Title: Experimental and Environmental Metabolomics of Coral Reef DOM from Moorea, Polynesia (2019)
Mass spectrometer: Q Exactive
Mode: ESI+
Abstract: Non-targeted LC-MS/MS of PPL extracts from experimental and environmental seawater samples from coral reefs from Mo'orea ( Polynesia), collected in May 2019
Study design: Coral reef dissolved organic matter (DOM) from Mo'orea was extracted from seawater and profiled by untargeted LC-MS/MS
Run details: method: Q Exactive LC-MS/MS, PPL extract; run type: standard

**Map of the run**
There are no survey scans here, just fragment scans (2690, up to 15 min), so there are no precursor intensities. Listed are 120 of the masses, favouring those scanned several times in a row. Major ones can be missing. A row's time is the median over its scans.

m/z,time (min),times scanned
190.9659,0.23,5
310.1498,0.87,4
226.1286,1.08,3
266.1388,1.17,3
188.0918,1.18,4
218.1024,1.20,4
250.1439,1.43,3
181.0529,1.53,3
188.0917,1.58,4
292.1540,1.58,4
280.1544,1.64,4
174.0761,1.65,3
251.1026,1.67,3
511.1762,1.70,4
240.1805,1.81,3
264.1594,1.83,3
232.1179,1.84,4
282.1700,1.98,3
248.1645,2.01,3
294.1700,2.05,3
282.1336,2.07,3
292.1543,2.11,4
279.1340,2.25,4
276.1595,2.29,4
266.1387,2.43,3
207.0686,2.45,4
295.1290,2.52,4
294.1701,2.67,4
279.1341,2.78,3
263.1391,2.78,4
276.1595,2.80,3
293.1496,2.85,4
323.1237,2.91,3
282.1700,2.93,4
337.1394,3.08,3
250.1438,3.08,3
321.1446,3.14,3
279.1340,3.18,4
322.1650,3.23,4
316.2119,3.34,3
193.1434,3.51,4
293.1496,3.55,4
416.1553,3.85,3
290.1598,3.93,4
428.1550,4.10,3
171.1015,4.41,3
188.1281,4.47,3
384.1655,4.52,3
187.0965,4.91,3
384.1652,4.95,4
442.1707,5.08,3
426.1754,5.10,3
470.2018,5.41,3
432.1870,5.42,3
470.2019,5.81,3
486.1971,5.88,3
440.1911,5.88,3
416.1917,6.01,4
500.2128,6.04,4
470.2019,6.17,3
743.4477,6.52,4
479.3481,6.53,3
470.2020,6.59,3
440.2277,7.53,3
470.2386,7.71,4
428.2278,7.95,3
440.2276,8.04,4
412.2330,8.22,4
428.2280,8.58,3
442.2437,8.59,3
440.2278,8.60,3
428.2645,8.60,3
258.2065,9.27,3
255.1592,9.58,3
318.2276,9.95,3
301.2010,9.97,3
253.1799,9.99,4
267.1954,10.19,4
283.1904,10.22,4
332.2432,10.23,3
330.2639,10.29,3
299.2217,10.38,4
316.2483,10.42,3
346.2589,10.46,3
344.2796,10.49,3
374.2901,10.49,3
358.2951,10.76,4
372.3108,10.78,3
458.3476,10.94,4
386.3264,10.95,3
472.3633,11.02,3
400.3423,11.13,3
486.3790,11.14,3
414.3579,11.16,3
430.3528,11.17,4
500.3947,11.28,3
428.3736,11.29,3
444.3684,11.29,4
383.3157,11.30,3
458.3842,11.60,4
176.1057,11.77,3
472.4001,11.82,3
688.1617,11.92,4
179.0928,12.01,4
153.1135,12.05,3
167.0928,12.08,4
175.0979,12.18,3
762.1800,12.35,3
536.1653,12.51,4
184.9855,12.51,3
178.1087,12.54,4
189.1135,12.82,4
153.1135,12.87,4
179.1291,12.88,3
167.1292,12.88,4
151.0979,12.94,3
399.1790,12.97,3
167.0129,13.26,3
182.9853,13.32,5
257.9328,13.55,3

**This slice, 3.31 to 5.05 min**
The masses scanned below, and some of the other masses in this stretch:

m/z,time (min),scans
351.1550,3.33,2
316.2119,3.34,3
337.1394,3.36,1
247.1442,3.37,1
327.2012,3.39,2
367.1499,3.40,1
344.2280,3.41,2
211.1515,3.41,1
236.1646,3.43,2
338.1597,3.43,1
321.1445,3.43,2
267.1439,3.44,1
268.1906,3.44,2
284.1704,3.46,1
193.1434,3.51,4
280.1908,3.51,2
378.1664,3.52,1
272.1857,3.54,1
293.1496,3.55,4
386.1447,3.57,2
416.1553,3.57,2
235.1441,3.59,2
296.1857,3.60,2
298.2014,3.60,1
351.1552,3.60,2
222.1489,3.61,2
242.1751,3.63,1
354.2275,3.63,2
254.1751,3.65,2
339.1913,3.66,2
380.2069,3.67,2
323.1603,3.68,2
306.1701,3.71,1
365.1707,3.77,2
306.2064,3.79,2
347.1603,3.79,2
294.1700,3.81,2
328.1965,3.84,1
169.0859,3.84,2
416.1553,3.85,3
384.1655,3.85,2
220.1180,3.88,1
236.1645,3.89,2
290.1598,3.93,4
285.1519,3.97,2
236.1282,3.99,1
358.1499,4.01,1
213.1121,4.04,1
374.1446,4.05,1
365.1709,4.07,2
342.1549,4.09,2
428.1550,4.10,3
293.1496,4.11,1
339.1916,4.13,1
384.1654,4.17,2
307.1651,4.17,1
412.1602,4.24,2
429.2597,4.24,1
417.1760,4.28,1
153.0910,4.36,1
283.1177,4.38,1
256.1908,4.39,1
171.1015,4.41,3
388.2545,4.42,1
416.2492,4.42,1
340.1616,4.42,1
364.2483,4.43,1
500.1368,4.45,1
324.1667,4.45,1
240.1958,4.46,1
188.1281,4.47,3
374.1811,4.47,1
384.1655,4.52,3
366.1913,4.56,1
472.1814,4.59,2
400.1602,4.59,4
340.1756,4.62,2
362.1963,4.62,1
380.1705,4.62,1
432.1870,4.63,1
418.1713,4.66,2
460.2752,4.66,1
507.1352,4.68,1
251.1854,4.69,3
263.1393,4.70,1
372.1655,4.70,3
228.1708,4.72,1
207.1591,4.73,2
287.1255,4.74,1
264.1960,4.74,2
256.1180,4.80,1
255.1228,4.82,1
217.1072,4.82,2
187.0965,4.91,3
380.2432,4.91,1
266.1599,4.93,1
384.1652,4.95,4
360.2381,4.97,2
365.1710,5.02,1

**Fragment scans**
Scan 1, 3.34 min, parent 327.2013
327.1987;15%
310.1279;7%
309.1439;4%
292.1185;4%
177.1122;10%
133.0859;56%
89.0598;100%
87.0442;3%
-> [M+H]+ of C14H30O8; a weak lead is heptaethylene glycol, OCCOCCOCCOCCOCCOCCOCCO or something close to it.
Possible structures for C14H30O8 [M+H]+ (probability): heptaethylene glycol, OCCOCCOCCOCCOCCOCCOCCO 14% | something else 86%
Assigned peaks: m/z 327.1987 C14H31O8+ (precursor) | m/z 177.1122 C8H17O4+ | m/z 133.0859 C6H13O3+ | m/z 89.0598 C4H9O2+

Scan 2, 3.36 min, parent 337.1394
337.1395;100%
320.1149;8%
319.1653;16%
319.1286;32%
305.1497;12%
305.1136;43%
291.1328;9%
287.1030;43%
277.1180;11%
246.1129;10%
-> Ion formula C16H21N2O6+; adduct and structure open.
Assigned peaks: m/z 337.1395 C16H21N2O6+ (precursor) | m/z 319.1286 C16H19N2O5+ (H2O lost) | m/z 305.1136 C15H17N2O5+ (CH4O lost) | m/z 287.1030 C15H15N2O4+ | m/z 277.1180 C14H17N2O4+ (C2H4O2 lost) | m/z 246.1129 C14H16NO3+ (C2H5NO3 lost)

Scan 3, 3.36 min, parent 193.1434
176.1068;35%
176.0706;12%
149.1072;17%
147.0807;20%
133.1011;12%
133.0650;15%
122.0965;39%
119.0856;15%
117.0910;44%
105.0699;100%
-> By mass alone: 149.1072 C9H13N2+, 122.0965 C8H12N+, 117.0910 C6H13O2+.

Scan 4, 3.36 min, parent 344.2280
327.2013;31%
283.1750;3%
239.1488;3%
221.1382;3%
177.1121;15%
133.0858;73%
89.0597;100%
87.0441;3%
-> Comes out with scan 1, and the two masses fit one molecule, C14H30O8, as [M+H]+ there and [M+NH4]+ here. [M+NH4]+ of C14H30O8: heptaethylene glycol, OCCOCCOCCOCCOCCOCCOCCO. Likely class: Organooxygen compounds.
Possible structures for C14H30O8 [M+NH4]+ (probability): heptaethylene glycol, OCCOCCOCCOCCOCCOCCOCCO 96% | something else 4%
Assigned peaks: m/z 327.2013 C14H31O8+ (NH3 lost) | m/z 177.1121 C8H17O4+ | m/z 133.0858 C6H13O3+ | m/z 89.0597 C4H9O2+

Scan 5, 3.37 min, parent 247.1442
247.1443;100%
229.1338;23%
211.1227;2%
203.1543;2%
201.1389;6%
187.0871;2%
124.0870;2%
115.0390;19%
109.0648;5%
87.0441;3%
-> Ion formula C14H19N2O2+; adduct and structure open.
Assigned peaks: m/z 247.1443 C14H19N2O2+ (precursor) | m/z 229.1338 C14H17N2O+ (H2O lost) | m/z 211.1227 C14H15N2+ (2 H2O lost) | m/z 203.1543 C13H19N2+ (CO2 lost) | m/z 201.1389 C13H17N2+ (CH2O2 lost) | m/z 187.0871 C11H11N2O+ (C3H8O lost) | m/z 109.0648 C7H9O+ | m/z 87.0441 C4H7O2+

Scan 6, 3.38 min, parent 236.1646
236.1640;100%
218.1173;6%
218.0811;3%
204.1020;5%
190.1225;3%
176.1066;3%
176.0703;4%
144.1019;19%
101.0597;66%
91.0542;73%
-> Ion formula C14H22NO2+; adduct and structure open.
Possible structures (probability): benzyl-(4-methoxy-4-oxobutyl)-dimethylazanium, COC(=O)CCC[N+](C)(C)Cc1ccccc1 as [M]+ 24% | 5-(1-phenylpropan-2-ylamino)pentanoic acid, CC(Cc1ccccc1)NCCCCC(=O)O as [M+H]+ 5% | something else 71%
Assigned peaks: m/z 236.1640 C14H22NO2+ (precursor) | m/z 190.1225 C12H16NO+ (C2H6O lost) | m/z 176.1066 C11H14NO+ (C3H8O lost) | m/z 144.1019 C7H14NO2+ (C7H8 lost) | m/z 101.0597 C5H9O2+ | m/z 91.0542 C7H7+

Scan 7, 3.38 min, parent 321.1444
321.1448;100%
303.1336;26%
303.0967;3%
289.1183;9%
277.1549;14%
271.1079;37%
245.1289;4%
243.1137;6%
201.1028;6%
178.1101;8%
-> Ion formula C16H21N2O5+; adduct and structure open.
Assigned peaks: m/z 321.1448 C16H21N2O5+ (precursor) | m/z 303.1336 C16H19N2O4+ (H2O lost) | m/z 289.1183 C15H17N2O4+ (CH4O lost) | m/z 277.1549 C15H21N2O3+ (CO2 lost) | m/z 271.1079 C15H15N2O3+ | m/z 245.1289 C14H17N2O2+ (C2H4O3 lost) | m/z 243.1137 C14H15N2O2+ (C2H6O3 lost) | m/z 201.1028 C12H13N2O+ | m/z 178.1101 C10H14N2O+•

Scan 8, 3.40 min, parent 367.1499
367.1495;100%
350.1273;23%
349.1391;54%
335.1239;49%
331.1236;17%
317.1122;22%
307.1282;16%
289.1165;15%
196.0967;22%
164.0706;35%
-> Ion formula C17H23N2O7+; adduct and structure open.
Assigned peaks: m/z 367.1495 C17H23N2O7+ (precursor) | m/z 349.1391 C17H21N2O6+ (H2O lost) | m/z 335.1239 C16H19N2O6+ (CH4O lost) | m/z 307.1282 C15H19N2O5+ (C2H4O2 lost) | m/z 289.1165 C12H19NO7+• | m/z 196.0967 C10H14NO3+ | m/z 164.0706 C9H10NO2+

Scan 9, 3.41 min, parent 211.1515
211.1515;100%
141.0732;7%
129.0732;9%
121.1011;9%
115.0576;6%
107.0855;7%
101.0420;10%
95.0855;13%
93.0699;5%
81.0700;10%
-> Ion formula C13H23S+; adduct and structure open.
Assigned peaks: m/z 211.1515 C13H23S+ (precursor) | m/z 141.0732 C8H13S+ (C5H10 lost) | m/z 129.0732 C7H13S+ (C6H10 lost) | m/z 121.1011 C9H13+ (C4H10S lost) | m/z 115.0576 C6H11S+ (C7H12 lost) | m/z 107.0855 C8H11+ | m/z 101.0420 C5H9S+ | m/z 95.0855 C7H11+ | m/z 93.0699 C7H9+ | m/z 81.0700 C6H9+

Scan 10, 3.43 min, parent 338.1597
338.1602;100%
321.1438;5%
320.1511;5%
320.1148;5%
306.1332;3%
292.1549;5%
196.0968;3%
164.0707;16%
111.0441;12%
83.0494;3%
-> Best ion formula, uncertain: C17H24NO6+. This ion alone may not settle the call.
Assigned peaks: m/z 338.1602 C17H24NO6+ (precursor) | m/z 306.1332 C16H20NO5+ (CH4O lost) | m/z 292.1549 C16H22NO4+ (CH2O2 lost) | m/z 196.0968 C10H14NO3+ | m/z 164.0707 C9H10NO2+ | m/z 111.0441 C6H7O2+ | m/z 83.0494 C5H7O+

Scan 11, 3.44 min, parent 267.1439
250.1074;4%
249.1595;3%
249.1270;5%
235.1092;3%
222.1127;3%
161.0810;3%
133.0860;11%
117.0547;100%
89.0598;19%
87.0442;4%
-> Likely formula C11H22O7 ([M+H]+, ion C11H23O7+). Likely class: Carboxylic acids and derivatives.
Possible structures for C11H22O7 [M+H]+ (probability): COC(=O)COCCOCCOCCOCCO 22% | something else 78%
Assigned peaks: m/z 133.0860 C6H13O3+ | m/z 117.0547 C5H9O3+ | m/z 89.0598 C4H9O2+

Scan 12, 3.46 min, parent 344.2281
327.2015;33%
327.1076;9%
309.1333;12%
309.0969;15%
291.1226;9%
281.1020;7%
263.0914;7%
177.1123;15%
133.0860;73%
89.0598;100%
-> Appears at about the same time as scan 1, and together they fit one molecule, C14H30O8, as [M+H]+ there and [M+NH4]+ here. Likely heptaethylene glycol, OCCOCCOCCOCCOCCOCCOCCO or a close isomer (C14H30O8, [M+NH4]+).
Possible structures for C14H30O8 [M+NH4]+ (probability): heptaethylene glycol, OCCOCCOCCOCCOCCOCCOCCO 15% | something else 85%
Assigned peaks: m/z 327.2015 C14H31O8+ (NH3 lost) | m/z 177.1123 C8H17O4+ | m/z 133.0860 C6H13O3+ | m/z 89.0598 C4H9O2+

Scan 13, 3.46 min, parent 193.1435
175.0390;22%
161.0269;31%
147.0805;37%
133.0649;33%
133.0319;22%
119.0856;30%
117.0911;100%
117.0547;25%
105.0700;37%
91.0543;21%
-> Likely formula C9H20O4 ([M+H]+, ion C9H21O4+).

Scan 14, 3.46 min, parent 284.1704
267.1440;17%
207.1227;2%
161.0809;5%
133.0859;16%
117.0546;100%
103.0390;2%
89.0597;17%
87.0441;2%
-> Appears at about the same time as scan 11, and together they fit one molecule, C11H22O7, as [M+H]+ there and [M+NH4]+ here. [M+NH4]+ of C11H22O7; best candidate, uncertain: COC(=O)COCCOCCOCCOCCO. Likely class: Carboxylic acids and derivatives.
Possible structures for C11H22O7 [M+NH4]+ (probability): COC(=O)COCCOCCOCCOCCO 69% | something else 31%
Assigned peaks: m/z 267.1440 C11H23O7+ (NH3 lost) | m/z 133.0859 C6H13O3+ | m/z 117.0546 C5H9O3+ | m/z 89.0597 C4H9O2+

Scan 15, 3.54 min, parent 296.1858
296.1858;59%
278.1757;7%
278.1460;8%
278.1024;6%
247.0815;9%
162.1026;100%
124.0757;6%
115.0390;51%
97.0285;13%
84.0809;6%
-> Best ion formula, uncertain: C16H26NO4+. A better scan would help confirm this.

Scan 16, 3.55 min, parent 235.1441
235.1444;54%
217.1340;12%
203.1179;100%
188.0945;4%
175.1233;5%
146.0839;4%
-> Likely formula C13H18N2O2 ([M+H]+, ion C13H19N2O2+).
Assigned peaks: m/z 235.1444 C13H19N2O2+ (precursor) | m/z 217.1340 C13H17N2O+ (H2O lost) | m/z 203.1179 C12H15N2O+ (CH4O lost) | m/z 175.1233 C11H15N2+ (C2H4O2 lost)

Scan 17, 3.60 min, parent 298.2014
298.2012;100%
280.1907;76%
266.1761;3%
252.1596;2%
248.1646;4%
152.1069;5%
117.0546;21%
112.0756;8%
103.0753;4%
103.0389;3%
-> Likely formula C16H27NO4 ([M+H]+, ion C16H28NO4+).
Possible structures for C16H27NO4 [M+H]+ (probability): Valperinol, COC1OC2OC3(CN4CCCCC4)C(O)CC(C2C)C13 28% | something else 72%
Assigned peaks: m/z 298.2012 C16H28NO4+ (precursor) | m/z 280.1907 C16H26NO3+ (H2O lost) | m/z 248.1646 C15H22NO2+ | m/z 152.1069 C9H14NO+ | m/z 117.0546 C5H9O3+ | m/z 112.0756 C6H10NO+ | m/z 103.0753 C5H11O2+ | m/z 103.0389 C4H7O3+

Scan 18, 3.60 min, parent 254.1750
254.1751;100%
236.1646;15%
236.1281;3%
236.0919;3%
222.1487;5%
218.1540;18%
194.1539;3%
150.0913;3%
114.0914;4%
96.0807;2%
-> Likely formula C14H23NO3 ([M+H]+, ion C14H24NO3+).
Assigned peaks: m/z 254.1751 C14H24NO3+ (precursor) | m/z 236.1646 C14H22NO2+ (H2O lost) | m/z 222.1487 C13H20NO2+ (CH4O lost) | m/z 218.1540 C14H20NO+ (2 H2O lost) | m/z 194.1539 C12H20NO+ (C2H4O2 lost) | m/z 150.0913 C9H12NO+ | m/z 114.0914 C6H12NO+ | m/z 96.0807 C6H10N+

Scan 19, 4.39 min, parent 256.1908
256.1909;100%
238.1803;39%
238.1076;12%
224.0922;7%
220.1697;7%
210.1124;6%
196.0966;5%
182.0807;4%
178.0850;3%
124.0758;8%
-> Best ion formula, uncertain: C14H26NO3+.
Assigned peaks: m/z 256.1909 C14H26NO3+ (precursor) | m/z 238.1803 C14H24NO2+ (H2O lost) | m/z 220.1697 C14H22NO+ (2 H2O lost) | m/z 124.0758 C7H10NO+

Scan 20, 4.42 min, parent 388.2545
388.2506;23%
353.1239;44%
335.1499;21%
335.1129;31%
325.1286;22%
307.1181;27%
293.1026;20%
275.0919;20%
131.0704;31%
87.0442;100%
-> Ion formula C16H38NO9+; adduct and structure open. A better scan would help confirm this. Much of the strong signal is not assigned to this ion.

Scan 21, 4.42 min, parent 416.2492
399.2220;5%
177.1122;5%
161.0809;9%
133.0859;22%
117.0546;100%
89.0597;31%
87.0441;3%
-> [M+NH4]+ of C17H34O10; a weak lead is COC(=O)COCCOCCOCCOCCOCCOCCOCCO or something close to it. Likely class: Carboxylic acids and derivatives.
Possible structures for C17H34O10 [M+NH4]+ (probability): COC(=O)COCCOCCOCCOCCOCCOCCOCCO 38% | something else 62%
Assigned peaks: m/z 399.2220 C17H35O10+ (NH3 lost) | m/z 177.1122 C8H17O4+ | m/z 161.0809 C7H13O4+ | m/z 133.0859 C6H13O3+ | m/z 117.0546 C5H9O3+ | m/z 89.0597 C4H9O2+

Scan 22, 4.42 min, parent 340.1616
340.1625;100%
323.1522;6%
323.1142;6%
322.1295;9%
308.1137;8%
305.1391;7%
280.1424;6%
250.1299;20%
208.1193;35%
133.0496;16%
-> Mass differences fit C5H8O4 to 208.1193. By mass alone: 133.0496 C5H9O4+.

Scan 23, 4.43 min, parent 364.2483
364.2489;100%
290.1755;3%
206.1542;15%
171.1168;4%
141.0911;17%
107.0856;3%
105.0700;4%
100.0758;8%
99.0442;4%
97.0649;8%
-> Likely formula C21H33NO4 ([M+H]+, ion C21H34NO4+).
Assigned peaks: m/z 364.2489 C21H34NO4+ (precursor) | m/z 290.1755 C17H24NO3+ (C4H10O lost) | m/z 206.1542 C13H20NO+ | m/z 171.1168 C13H15+ | m/z 141.0911 C8H13O2+ | m/z 107.0856 C8H11+ | m/z 105.0700 C8H9+ | m/z 100.0758 C5H10NO+ | m/z 99.0442 C5H7O2+ | m/z 97.0649 C6H9O+

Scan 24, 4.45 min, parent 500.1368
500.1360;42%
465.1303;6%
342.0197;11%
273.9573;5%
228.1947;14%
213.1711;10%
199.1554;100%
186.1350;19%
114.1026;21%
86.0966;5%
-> By mass alone: 114.1026 C5H12N3+, 86.0966 C5H12N+.

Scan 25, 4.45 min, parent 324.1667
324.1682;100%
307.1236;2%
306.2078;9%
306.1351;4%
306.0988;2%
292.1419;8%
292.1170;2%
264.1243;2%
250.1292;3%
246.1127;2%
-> No confident match or formula.

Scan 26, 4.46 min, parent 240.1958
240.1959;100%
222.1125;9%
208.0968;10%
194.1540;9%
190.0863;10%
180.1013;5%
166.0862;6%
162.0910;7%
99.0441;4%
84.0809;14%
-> Best ion formula, uncertain: C14H26NO2+. This spectrum alone may not be enough to confirm it.

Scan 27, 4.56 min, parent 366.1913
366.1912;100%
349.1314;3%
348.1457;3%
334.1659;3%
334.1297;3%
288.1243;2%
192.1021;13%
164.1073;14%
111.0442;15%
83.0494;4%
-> Likely formula C19H27NO6 ([M+H]+, ion C19H28NO6+).
Assigned peaks: m/z 366.1912 C19H28NO6+ (precursor) | m/z 334.1659 C18H24NO5+ (CH4O lost) | m/z 192.1021 C11H14NO2+ | m/z 164.1073 C10H14NO+ | m/z 111.0442 C6H7O2+ | m/z 83.0494 C5H7O+

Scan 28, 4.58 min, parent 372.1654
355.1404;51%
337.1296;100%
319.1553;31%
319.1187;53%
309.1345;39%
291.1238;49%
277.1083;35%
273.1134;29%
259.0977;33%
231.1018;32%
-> Likely formula C17H22O8 ([M+NH4]+, ion C17H26NO8+).

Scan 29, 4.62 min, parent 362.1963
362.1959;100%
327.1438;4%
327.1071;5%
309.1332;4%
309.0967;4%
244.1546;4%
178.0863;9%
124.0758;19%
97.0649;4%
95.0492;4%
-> Best ion formula, uncertain: C20H28NO5+.
Assigned peaks: m/z 362.1959 C20H28NO5+ (precursor) | m/z 244.1546 C12H22NO4+ | m/z 178.0863 C10H12NO2+ | m/z 124.0758 C7H10NO+ | m/z 97.0649 C6H9O+ | m/z 95.0492 C6H7O+

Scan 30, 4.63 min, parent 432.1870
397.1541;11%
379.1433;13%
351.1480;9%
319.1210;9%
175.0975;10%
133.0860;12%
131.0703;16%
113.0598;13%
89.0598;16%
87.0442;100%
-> Likely formula C19H26O10 ([M+NH4]+, ion C19H30NO10+). A better scan would help confirm this.
Assigned peaks: m/z 175.0975 C8H15O4+ | m/z 133.0860 C6H13O3+ | m/z 131.0703 C6H11O3+ | m/z 113.0598 C6H9O2+ | m/z 89.0598 C4H9O2+ | m/z 87.0442 C4H7O2+

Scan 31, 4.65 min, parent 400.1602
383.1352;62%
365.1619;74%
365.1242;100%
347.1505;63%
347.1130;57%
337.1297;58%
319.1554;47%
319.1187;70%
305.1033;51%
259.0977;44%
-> Likely formula C18H22O9 ([M+NH4]+, ion C18H26NO9+).

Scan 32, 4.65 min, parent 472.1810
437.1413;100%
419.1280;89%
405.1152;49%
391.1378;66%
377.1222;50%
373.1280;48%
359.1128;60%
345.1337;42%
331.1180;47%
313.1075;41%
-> Likely formula C21H26O11 ([M+NH4]+, ion C21H30NO11+).
Assigned peaks: m/z 391.1378 C20H23O8+ | m/z 377.1222 C19H21O8+ | m/z 373.1280 C20H21O7+ | m/z 359.1128 C19H19O7+ | m/z 345.1337 C19H21O6+ | m/z 331.1180 C18H19O6+ | m/z 313.1075 C18H17O5+

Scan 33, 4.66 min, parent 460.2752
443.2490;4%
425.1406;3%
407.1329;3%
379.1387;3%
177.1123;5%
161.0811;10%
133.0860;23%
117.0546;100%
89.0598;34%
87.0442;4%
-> Likely COC(=O)COCCOCCOCCOCCOCCOCCOCCOCCO (C19H38O11, [M+NH4]+). Likely class: Carboxylic acids and derivatives.
Possible structures for C19H38O11 [M+NH4]+ (probability): COC(=O)COCCOCCOCCOCCOCCOCCOCCOCCO 72% | O=C(O)CCOCCOCCOCCOCCOCCOCCOCCOCCO 5% | something else 23%
Assigned peaks: m/z 177.1123 C8H17O4+ | m/z 161.0811 C7H13O4+ | m/z 133.0860 C6H13O3+ | m/z 117.0546 C5H9O3+ | m/z 89.0598 C4H9O2+

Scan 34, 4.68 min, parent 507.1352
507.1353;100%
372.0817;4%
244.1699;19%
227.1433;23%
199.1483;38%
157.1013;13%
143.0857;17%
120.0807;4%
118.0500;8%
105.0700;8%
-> By mass alone: 157.1013 C12H13+, 143.0857 C11H11+, 120.0807 C8H10N+, 118.0500 C4H8NO3+, 105.0700 C8H9+.

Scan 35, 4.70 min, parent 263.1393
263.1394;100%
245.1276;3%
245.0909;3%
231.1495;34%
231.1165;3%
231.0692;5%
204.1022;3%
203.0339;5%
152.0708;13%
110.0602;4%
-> Best ion formula, uncertain: C14H19N2O3+.

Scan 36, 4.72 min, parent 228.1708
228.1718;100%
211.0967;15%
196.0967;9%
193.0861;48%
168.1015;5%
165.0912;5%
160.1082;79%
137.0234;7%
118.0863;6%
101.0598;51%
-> Likely formula C11H21N3O2 ([M+H]+, ion C11H22N3O2+). Likely class: Fatty Acyls.
Possible structures for C11H21N3O2 [M+H]+ (probability): COC(=O)CCCN(CC=C(C)C)C(=N)N (in silico) 14% | something else 86%
Assigned peaks: m/z 228.1718 C11H22N3O2+ (precursor) | m/z 168.1015 C9H14NO2+ (C2H8N2 lost) | m/z 160.1082 C6H14N3O2+ (C5H8 lost) | m/z 118.0863 C5H12NO2+ | m/z 101.0598 C5H9O2+

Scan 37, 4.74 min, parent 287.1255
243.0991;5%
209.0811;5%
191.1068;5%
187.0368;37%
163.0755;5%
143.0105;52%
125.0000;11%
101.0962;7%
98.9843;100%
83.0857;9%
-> Likely formula C10H23O7P ([M+H]+, ion C10H24O7P+). Likely class: Organic phosphoric acids and derivatives.
Possible structures for C10H23O7P [M+H]+ (probability): O=P(OCCO)(OCCO)OCCCCCCO (in silico) 6% | CCCCOCCOP(=O)(OCCO)OCCO (in silico) 5% | something else 89%
Assigned peaks: m/z 243.0991 C8H20O6P+ (C2H4O lost) | m/z 187.0368 C4H12O6P+ | m/z 143.0105 C2H8O5P+ | m/z 125.0000 C2H6O4P+ | m/z 101.0962 C6H13O+ | m/z 98.9843 H4O4P+ | m/z 83.0857 C6H11+

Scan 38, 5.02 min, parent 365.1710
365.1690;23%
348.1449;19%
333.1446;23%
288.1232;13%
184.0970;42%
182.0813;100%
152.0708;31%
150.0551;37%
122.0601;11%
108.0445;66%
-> Best ion formula, uncertain: C18H25N2O6+. This spectrum alone may not be enough to confirm it.
Assigned peaks: m/z 365.1690 C18H25N2O6+ (precursor) | m/z 348.1449 C18H22NO6+ (NH3 lost) | m/z 333.1446 C17H21N2O5+ (CH4O lost) | m/z 288.1232 C16H18NO4+ (C2H7NO2 lost) | m/z 184.0970 C9H14NO3+ | m/z 182.0813 C9H12NO3+ | m/z 152.0708 C8H10NO2+ | m/z 150.0551 C8H8NO2+ | m/z 122.0601 C7H8NO+ | m/z 108.0445 C6H6NO+

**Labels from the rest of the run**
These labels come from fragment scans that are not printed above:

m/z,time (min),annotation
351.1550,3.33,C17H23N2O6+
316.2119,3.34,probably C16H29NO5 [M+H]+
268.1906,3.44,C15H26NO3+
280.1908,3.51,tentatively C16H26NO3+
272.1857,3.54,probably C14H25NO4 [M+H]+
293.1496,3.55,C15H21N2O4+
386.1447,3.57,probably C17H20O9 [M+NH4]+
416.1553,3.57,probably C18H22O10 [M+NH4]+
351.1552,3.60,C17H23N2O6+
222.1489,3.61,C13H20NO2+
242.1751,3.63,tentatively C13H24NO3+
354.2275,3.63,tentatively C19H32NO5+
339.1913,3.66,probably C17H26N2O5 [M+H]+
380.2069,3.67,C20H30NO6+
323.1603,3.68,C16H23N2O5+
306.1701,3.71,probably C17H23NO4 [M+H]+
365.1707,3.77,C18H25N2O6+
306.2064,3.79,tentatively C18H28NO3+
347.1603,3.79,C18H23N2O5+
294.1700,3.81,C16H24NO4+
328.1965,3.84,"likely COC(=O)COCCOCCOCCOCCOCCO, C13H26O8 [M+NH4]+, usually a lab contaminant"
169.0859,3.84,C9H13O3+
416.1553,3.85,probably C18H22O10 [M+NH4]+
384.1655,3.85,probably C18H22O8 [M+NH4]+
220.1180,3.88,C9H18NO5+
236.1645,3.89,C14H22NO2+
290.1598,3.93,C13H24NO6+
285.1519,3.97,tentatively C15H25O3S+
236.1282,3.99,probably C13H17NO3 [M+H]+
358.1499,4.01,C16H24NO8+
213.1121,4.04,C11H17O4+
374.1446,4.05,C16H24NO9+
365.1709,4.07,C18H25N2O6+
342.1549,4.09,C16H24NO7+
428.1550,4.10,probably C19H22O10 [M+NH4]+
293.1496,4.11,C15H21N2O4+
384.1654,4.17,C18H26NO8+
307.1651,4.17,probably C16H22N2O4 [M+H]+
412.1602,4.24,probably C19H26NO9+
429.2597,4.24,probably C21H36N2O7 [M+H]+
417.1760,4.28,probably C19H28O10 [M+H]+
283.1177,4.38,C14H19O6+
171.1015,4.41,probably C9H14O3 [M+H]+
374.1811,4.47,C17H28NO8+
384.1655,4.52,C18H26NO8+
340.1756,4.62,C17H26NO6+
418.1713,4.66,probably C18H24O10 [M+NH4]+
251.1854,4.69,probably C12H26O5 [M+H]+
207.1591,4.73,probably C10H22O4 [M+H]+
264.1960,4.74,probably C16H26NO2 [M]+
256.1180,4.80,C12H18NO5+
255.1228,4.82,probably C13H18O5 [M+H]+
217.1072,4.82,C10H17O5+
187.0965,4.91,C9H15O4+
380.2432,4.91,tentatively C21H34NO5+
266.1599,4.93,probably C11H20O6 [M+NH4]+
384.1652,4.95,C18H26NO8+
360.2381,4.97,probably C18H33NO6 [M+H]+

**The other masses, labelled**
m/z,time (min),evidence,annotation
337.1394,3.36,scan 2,C16H21N2O6+
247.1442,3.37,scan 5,C14H19N2O2+
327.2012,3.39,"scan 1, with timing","probably [M+H]+ of the molecule that gives 344.2280 (heptaethylene glycol), usually a lab contaminant"
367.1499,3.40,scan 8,C17H23N2O7+
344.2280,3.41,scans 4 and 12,"heptaethylene glycol, C14H30O8 [M+NH4]+, usually a lab contaminant"
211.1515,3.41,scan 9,C13H23S+
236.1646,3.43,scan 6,C14H22NO2+
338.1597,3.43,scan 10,tentatively C17H24NO6+
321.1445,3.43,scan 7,C16H21N2O5+
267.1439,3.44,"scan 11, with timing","probably [M+H]+ of the molecule that gives 284.1704 (tentatively COC(=O)COCCOCCOCCOCCO), usually a lab contaminant"
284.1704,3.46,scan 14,"tentatively COC(=O)COCCOCCOCCOCCO, C11H22O7 [M+NH4]+, usually a lab contaminant"
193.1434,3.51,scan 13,probably C9H20O4 [M+H]+
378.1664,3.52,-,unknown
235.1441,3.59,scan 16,probably C13H18N2O2 [M+H]+
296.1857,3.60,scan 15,tentatively C16H26NO4+
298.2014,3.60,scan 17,probably C16H27NO4 [M+H]+
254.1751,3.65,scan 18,probably C14H23NO3 [M+H]+
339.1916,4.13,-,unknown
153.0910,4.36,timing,probably [M+H-H2O]+ of the molecule that gives 171.1015 (C9H14O3)
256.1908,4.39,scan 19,tentatively C14H26NO3+
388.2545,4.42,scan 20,"probably C16H38NO9+ (the spectrum may be mixed), in a PEG-type series, so probably a contaminant"
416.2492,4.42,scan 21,"tentatively COC(=O)COCCOCCOCCOCCOCCOCCOCCO or an isomer, C17H34O10 [M+NH4]+, usually a lab contaminant"
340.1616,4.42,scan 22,unknown
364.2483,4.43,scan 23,probably C21H33NO4 [M+H]+
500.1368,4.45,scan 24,unknown
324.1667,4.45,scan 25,unknown
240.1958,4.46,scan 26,tentatively C14H26NO2+
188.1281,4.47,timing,probably [M+NH4]+ of the molecule that gives 171.1015 (C9H14O3)
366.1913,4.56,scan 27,probably C19H27NO6 [M+H]+
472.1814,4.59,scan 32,probably C21H26O11 [M+NH4]+
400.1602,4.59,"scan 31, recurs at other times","probably C18H22O9 [M+NH4]+ (perhaps background, or a peak's tail)"
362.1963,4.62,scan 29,tentatively C20H28NO5+
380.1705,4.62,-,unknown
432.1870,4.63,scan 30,probably C19H26O10 [M+NH4]+
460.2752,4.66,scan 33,"likely COC(=O)COCCOCCOCCOCCOCCOCCOCCOCCO, C19H38O11 [M+NH4]+, usually a lab contaminant"
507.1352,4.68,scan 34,unknown
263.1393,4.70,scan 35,tentatively C14H19N2O3+
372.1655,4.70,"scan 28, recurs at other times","probably C17H22O8 [M+NH4]+ (perhaps background, or a peak's tail)"
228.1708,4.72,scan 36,probably C11H21N3O2 [M+H]+
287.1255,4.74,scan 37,probably C10H23O7P [M+H]+
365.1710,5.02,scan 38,tentatively C18H25N2O6+

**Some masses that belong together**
- At 3.41 min, 2 masses probably come from one molecule, heptaethylene glycol (C14H30O8), usually a lab contaminant: 344.2280 [M+NH4]+ and 327.2012 [M+H]+.
- At 3.46 min, 2 masses probably come from one molecule, tentatively COC(=O)COCCOCCOCCOCCO (C11H22O7), usually a lab contaminant: 284.1704 [M+NH4]+ and 267.1439 [M+H]+.
- At 4.41 min, 3 masses probably come from one molecule, C9H14O3: 171.1015 [M+H]+, 188.1281 [M+NH4]+ and 153.0910 [M+H-H2O]+.